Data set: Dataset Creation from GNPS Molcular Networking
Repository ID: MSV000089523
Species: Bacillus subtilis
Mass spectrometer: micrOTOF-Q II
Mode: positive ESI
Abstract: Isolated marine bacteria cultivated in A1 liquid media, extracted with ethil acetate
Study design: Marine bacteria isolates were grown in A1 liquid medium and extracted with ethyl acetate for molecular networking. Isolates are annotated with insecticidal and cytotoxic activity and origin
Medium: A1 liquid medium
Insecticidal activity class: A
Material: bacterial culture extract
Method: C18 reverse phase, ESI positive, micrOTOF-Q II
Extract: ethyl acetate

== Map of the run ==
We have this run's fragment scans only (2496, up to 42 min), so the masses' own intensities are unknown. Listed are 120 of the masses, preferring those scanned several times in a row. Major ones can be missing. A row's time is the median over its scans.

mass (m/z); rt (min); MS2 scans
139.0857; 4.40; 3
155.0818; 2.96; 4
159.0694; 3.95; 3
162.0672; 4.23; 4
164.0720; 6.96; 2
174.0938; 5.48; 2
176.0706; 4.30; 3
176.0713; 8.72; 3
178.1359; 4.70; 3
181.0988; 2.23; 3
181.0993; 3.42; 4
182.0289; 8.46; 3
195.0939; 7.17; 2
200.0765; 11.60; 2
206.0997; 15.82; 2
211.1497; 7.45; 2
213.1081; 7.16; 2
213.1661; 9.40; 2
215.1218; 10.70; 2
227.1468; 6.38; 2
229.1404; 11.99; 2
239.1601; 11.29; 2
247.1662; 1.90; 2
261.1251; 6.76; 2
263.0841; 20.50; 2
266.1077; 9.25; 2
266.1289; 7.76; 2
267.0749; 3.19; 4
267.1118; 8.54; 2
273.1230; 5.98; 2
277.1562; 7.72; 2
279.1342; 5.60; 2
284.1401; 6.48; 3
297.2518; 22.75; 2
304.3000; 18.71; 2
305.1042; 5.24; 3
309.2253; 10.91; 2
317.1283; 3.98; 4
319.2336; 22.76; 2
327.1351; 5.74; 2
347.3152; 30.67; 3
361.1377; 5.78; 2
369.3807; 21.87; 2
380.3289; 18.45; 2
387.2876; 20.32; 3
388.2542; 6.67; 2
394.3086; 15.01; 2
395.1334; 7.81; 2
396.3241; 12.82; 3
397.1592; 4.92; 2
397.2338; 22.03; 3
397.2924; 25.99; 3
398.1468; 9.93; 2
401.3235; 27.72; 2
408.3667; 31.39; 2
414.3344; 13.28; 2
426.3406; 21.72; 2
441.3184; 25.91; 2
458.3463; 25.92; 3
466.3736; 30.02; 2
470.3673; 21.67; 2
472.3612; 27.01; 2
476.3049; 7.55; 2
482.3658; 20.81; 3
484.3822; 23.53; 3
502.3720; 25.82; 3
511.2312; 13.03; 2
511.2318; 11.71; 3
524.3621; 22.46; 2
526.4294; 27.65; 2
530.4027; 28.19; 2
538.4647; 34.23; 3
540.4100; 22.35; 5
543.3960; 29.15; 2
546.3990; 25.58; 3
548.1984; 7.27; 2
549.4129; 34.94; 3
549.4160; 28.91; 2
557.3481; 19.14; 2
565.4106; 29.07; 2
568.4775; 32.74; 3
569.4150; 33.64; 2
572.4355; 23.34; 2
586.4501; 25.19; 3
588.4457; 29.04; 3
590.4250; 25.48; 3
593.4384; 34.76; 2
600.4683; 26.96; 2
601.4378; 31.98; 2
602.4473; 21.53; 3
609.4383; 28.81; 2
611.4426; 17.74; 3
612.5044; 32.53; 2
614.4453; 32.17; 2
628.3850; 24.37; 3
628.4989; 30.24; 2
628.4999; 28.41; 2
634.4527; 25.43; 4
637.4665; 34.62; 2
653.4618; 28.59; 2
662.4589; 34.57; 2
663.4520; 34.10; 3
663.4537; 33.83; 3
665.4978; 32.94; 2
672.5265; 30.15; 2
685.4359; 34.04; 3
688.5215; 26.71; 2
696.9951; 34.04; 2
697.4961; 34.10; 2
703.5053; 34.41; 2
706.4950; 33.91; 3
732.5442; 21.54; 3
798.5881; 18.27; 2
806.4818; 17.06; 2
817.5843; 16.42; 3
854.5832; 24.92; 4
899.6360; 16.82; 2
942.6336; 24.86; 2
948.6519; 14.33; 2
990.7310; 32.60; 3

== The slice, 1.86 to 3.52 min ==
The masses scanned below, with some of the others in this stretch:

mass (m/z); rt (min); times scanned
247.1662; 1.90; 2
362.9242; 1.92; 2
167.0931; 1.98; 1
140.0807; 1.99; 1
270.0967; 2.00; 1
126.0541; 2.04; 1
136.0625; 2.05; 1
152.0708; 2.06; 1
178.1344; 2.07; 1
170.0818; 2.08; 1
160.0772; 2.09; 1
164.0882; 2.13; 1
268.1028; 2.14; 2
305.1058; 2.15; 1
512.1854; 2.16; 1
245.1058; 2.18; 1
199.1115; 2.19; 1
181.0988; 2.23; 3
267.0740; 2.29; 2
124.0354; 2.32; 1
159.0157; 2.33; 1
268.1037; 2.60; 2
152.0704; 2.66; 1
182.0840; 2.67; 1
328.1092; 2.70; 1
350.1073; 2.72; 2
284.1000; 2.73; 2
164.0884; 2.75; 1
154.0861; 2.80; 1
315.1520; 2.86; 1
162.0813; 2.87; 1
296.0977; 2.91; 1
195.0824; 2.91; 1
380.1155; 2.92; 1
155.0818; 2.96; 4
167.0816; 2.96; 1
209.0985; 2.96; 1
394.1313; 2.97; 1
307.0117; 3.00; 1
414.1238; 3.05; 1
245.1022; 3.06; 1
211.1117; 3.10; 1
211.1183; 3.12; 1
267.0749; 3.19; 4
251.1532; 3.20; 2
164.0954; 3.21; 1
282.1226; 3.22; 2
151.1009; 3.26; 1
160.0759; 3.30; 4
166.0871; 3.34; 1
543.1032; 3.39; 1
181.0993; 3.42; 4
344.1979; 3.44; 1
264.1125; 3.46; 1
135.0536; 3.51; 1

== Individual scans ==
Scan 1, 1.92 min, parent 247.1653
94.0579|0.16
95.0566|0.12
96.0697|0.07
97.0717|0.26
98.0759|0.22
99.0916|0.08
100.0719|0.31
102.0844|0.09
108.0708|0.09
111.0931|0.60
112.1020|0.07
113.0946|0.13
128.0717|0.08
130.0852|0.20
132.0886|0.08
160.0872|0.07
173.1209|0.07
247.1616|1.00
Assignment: By mass alone: 128.0717 C6H10NO2+, 99.0916 C5H11N2+.

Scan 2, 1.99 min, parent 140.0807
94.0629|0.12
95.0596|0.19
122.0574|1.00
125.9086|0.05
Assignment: Tentative composition C6H10N3O+. A better scan would help confirm this. Much of the strong signal is not assigned to this ion.

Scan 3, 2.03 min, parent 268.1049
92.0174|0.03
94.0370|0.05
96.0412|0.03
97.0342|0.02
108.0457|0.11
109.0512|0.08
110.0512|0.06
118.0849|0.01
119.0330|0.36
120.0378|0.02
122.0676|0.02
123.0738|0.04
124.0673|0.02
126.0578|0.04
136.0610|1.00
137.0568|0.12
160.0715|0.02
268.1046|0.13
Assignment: Likely formula C10H13N5O4 ([M+H]+, ion C10H14N5O4+). Class: Purine nucleosides.
Peak assignments: 108.0457 C6H6NO+; 109.0512 C4H5N4+; 136.0610 C5H6N5+; 137.0568 C3H9N2O4+; 268.1046 C10H14N5O4+ (precursor)

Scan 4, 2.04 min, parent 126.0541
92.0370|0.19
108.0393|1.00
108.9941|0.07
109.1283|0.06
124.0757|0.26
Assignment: Tentative composition C6H8NO2+. A better scan would help confirm this. Much of the strong signal is not assigned to this ion.

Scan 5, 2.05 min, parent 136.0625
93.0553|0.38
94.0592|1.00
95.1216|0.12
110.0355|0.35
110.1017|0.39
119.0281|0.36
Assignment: Tentative composition C5H6N5+. A better scan would help confirm this. Much of the strong signal is not assigned to this ion.

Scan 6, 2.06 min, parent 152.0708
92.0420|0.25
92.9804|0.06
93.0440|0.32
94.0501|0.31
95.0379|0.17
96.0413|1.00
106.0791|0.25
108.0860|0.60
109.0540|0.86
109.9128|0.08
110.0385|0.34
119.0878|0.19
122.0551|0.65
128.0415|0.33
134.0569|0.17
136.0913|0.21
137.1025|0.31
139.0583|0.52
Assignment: Tentative composition C8H10NO2+. Much of the strong signal is not assigned to this ion.

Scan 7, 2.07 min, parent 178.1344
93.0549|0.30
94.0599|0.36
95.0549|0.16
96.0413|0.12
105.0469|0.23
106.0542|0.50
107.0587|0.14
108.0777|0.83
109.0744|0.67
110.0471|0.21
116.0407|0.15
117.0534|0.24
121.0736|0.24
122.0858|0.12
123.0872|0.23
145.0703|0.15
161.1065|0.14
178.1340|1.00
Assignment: Likely formula C10H15N3 ([M+H]+, ion C10H16N3+). Much of the strong signal is not assigned to this ion.

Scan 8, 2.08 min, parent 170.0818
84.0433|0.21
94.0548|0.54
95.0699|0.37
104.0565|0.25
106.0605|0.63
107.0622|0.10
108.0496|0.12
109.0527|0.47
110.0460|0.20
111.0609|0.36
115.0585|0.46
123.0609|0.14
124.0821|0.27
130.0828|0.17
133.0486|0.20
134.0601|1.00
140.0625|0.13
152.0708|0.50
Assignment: The ion is C8H12NO3+.

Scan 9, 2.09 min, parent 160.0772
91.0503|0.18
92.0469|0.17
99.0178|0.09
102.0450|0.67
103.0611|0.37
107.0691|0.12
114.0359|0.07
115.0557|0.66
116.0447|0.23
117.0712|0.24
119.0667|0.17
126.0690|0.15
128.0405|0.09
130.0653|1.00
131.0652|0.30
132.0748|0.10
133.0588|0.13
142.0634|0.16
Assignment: Tentative composition C10H10NO+. A better scan would help confirm this. Much of the strong signal is not assigned to this ion.

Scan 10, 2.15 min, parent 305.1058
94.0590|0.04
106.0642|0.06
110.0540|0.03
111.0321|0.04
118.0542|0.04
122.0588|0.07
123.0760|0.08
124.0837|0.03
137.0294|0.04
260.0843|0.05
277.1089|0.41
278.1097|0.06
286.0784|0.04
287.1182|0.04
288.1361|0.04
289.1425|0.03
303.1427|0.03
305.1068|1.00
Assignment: Mass differences fit CO to 277.1089, CH3NO to 260.0843.

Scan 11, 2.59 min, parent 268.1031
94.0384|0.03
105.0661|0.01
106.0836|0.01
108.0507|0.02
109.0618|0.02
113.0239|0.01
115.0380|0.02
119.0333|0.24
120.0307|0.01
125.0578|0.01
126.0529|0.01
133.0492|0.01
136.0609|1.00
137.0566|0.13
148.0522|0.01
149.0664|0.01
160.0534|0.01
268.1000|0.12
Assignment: Likely Adenosine, Nc1ncnc2c1ncn2C1OC(CO)C(O)C1O (C10H13N5O4, [M+H]+).
Peak assignments: 136.0609 C5H6N5+ protonated adenine; 137.0566 C3H9N2O4+; 268.1000 C10H14N5O4+ (precursor)
Structure candidates for C10H13N5O4 [M+H]+, most likely first: Adenosine, Nc1ncnc2c1ncn2C1OC(CO)C(O)C1O, p=0.77; not listed, p=0.23

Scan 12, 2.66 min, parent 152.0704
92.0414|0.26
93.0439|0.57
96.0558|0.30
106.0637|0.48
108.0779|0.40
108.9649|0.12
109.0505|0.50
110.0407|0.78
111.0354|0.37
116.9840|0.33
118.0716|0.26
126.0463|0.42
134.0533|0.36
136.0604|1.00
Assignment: Likely formula C8H9NO2 ([M+H]+, ion C8H10NO2+). Much of the strong signal is not assigned to this ion.

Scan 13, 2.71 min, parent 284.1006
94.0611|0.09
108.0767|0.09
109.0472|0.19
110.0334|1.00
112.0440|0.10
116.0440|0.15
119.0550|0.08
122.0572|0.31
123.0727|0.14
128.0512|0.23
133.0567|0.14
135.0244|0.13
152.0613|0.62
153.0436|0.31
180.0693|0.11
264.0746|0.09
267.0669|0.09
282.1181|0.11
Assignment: Tentatively Guanosine, Nc1nc2c(ncn2C2OC(CO)C(O)C2O)c(=O)[nH]1 (C10H13N5O5, [M+H]+). Class: Purine nucleosides.
Peak assignments: 110.0334 C4H4N3O+; 116.0440 C3H6N3O2+
Structure candidates for C10H13N5O5 [M+H]+, most likely first: Guanosine, Nc1nc2c(ncn2C2OC(CO)C(O)C2O)c(=O)[nH]1, p=0.56; 2-amino-9-(3,4,5-trihydroxyoxan-2-yl)-1H-purin-6-one, Nc1nc2c(ncn2C2OCC(O)C(O)C2O)c(=O)[nH]1, p=0.04; Nc1nc2c(ncn2C2(O)COC(CO)C2O)c(=O)[nH]1, p=0.03; not listed, p=0.37

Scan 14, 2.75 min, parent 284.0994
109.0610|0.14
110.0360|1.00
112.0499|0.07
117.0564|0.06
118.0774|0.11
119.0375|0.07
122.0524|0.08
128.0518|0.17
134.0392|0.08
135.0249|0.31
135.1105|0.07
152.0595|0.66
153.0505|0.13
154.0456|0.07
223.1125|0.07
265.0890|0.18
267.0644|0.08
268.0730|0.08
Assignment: Likely formula C10H13N5O5 ([M+H]+, ion C10H14N5O5+). Class: Purine nucleosides.
Peak assignments: 109.0610 C2H9N2O3+; 112.0499 C4H6N3O+; 153.0505 C3H9N2O5+
Structure candidates for C10H13N5O5 [M+H]+, most likely first: Guanosine, Nc1nc2c(ncn2C2OC(CO)C(O)C2O)c(=O)[nH]1, p=0.26; Nc1nc2c(ncn2C2(O)COC(CO)C2O)c(=O)[nH]1, p=0.08; Nc1nc2c(ncn2C2(O)C(O)COC2CO)c(=O)[nH]1, p=0.05; not listed, p=0.61

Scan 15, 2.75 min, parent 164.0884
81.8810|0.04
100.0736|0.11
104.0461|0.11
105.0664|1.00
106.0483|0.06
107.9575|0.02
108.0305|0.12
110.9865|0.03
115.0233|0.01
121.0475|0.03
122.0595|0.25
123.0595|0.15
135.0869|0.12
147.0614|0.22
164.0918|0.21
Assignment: Mass differences fit NH3 to 147.0614. By mass alone: 106.0483 C3H8NO3+.

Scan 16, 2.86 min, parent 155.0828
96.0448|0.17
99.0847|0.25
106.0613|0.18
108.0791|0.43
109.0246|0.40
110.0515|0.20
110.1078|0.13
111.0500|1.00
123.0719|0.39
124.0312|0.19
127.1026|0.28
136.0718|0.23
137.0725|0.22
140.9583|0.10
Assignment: Tentative composition C7H11N2O2+. A better scan would help confirm this. Much of the strong signal is not assigned to this ion.

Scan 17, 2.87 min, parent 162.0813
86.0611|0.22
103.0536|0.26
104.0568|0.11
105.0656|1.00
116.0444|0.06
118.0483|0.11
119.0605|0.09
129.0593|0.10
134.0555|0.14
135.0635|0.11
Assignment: By mass alone: 86.0611 C4H8NO+.

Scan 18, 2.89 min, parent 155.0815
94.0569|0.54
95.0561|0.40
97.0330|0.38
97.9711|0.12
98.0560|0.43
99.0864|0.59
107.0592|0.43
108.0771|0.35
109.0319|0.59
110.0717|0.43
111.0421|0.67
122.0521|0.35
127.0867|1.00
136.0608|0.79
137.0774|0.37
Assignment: Likely formula C7H10N2O2 ([M+H]+, ion C7H11N2O2+). Much of the strong signal is not assigned to this ion.

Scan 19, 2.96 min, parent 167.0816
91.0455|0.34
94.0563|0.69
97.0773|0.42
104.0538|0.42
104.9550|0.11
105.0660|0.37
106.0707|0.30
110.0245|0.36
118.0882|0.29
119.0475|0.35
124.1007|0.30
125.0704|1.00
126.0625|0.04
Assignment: Tentative composition C8H11N2O2+. Much of the strong signal is not assigned to this ion.

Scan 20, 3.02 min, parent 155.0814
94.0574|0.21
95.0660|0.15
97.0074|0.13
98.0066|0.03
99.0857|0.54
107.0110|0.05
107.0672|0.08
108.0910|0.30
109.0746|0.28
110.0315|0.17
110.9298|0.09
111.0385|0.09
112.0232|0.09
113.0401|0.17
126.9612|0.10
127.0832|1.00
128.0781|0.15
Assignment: The ion is C7H11N2O2+. A better scan would help confirm this. Much of the strong signal is not assigned to this ion.

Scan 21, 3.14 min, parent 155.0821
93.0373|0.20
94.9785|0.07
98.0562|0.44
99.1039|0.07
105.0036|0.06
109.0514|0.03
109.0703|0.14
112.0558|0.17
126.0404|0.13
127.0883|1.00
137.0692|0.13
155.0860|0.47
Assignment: The ion is C7H11N2O2+. A better scan would help confirm this.

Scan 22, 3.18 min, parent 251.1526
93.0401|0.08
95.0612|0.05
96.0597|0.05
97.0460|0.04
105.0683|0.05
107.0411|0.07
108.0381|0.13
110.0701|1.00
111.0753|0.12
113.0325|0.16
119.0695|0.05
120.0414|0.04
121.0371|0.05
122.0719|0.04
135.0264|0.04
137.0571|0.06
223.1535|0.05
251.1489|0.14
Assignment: By mass alone: 95.0612 C5H7N2+.

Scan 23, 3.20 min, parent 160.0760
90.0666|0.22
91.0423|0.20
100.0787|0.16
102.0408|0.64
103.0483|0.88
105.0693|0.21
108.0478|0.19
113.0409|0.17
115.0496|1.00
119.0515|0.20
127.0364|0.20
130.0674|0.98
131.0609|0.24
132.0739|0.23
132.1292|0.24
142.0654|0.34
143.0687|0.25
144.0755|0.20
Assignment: Likely formula C10H9NO ([M+H]+, ion C10H10NO+). Much of the strong signal is not assigned to this ion.

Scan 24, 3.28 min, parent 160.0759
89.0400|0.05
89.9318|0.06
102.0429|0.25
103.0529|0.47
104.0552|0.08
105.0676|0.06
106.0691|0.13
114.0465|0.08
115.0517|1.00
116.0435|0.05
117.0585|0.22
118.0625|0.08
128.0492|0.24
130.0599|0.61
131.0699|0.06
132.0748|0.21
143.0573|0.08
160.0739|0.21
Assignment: Tentative composition C10H10NO+. A better scan would help confirm this. Much of the strong signal is not assigned to this ion.

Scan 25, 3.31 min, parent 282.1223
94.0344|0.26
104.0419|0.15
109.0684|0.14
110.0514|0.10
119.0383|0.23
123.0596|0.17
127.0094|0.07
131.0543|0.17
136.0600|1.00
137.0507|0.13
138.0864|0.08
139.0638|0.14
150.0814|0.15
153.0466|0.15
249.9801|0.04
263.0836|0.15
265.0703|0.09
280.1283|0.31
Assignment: The ion is C11H16N5O4+. A better scan would help confirm this.

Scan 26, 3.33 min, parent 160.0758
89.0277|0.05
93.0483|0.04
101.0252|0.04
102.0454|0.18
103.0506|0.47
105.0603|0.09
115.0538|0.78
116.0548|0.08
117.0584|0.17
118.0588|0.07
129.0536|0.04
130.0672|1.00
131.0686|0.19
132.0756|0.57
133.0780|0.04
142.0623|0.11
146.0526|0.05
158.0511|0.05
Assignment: Tentative composition C10H10NO+. A better scan would help confirm this.

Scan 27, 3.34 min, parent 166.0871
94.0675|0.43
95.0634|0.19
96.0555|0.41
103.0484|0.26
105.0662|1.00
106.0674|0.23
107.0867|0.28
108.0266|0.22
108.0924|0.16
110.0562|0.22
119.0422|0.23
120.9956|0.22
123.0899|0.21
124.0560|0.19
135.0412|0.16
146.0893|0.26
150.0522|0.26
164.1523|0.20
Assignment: Tentative composition C9H12NO2+. Much of the strong signal is not assigned to this ion.

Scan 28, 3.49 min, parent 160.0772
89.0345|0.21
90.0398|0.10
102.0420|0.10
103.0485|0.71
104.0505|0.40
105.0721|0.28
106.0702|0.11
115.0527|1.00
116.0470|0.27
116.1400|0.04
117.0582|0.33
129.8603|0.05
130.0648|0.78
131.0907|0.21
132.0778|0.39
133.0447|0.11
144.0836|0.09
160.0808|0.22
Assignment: Tentative composition C10H10NO+. A better scan would help confirm this.

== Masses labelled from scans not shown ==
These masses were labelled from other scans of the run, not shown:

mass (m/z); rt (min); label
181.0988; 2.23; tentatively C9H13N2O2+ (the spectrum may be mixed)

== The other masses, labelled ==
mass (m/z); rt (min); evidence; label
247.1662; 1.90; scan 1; unknown
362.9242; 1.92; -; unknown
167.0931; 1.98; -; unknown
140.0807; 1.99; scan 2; tentatively C6H10N3O+ (the spectrum may be mixed)
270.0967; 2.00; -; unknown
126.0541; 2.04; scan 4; tentatively C6H8NO2+ (the spectrum may be mixed)
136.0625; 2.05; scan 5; tentatively C5H6N5+ (the spectrum may be mixed)
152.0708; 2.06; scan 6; tentatively C8H10NO2+ (the spectrum may be mixed)
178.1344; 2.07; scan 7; probably C10H15N3 [M+H]+ (the spectrum may be mixed)
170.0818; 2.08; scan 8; probably C8H12NO3+
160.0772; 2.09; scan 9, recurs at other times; tentatively C10H10NO+ (the spectrum may be mixed) (perhaps background, or a peak's tail)
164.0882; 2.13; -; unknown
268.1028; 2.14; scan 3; probably C10H13N5O4 [M+H]+
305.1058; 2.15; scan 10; unknown
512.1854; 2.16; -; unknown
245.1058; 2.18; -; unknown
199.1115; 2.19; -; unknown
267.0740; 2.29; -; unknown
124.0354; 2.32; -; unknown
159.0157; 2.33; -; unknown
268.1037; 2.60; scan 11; likely Adenosine, C10H13N5O4 [M+H]+
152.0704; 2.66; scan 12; probably C8H9NO2 [M+H]+ (the spectrum may be mixed)
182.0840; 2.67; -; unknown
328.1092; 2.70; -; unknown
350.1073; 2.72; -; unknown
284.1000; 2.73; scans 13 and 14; tentatively Guanosine, C10H13N5O5 [M+H]+
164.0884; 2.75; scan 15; unknown
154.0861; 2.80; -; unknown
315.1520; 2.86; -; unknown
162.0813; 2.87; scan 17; unknown
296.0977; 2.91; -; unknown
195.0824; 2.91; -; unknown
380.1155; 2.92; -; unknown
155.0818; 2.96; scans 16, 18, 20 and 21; probably C7H10N2O2 [M+H]+ (the spectrum may be mixed)
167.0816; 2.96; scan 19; tentatively C8H11N2O2+ (the spectrum may be mixed)
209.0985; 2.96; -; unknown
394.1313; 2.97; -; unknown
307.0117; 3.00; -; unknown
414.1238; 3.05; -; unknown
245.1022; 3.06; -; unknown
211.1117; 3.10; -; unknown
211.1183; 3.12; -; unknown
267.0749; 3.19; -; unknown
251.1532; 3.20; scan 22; unknown
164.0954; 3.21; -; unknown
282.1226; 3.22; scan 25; probably C11H16N5O4+
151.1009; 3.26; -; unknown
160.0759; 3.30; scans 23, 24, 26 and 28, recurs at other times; probably C10H9NO [M+H]+ (the spectrum may be mixed) (perhaps background, or a peak's tail)
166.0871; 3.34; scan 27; tentatively C9H12NO2+ (the spectrum may be mixed)
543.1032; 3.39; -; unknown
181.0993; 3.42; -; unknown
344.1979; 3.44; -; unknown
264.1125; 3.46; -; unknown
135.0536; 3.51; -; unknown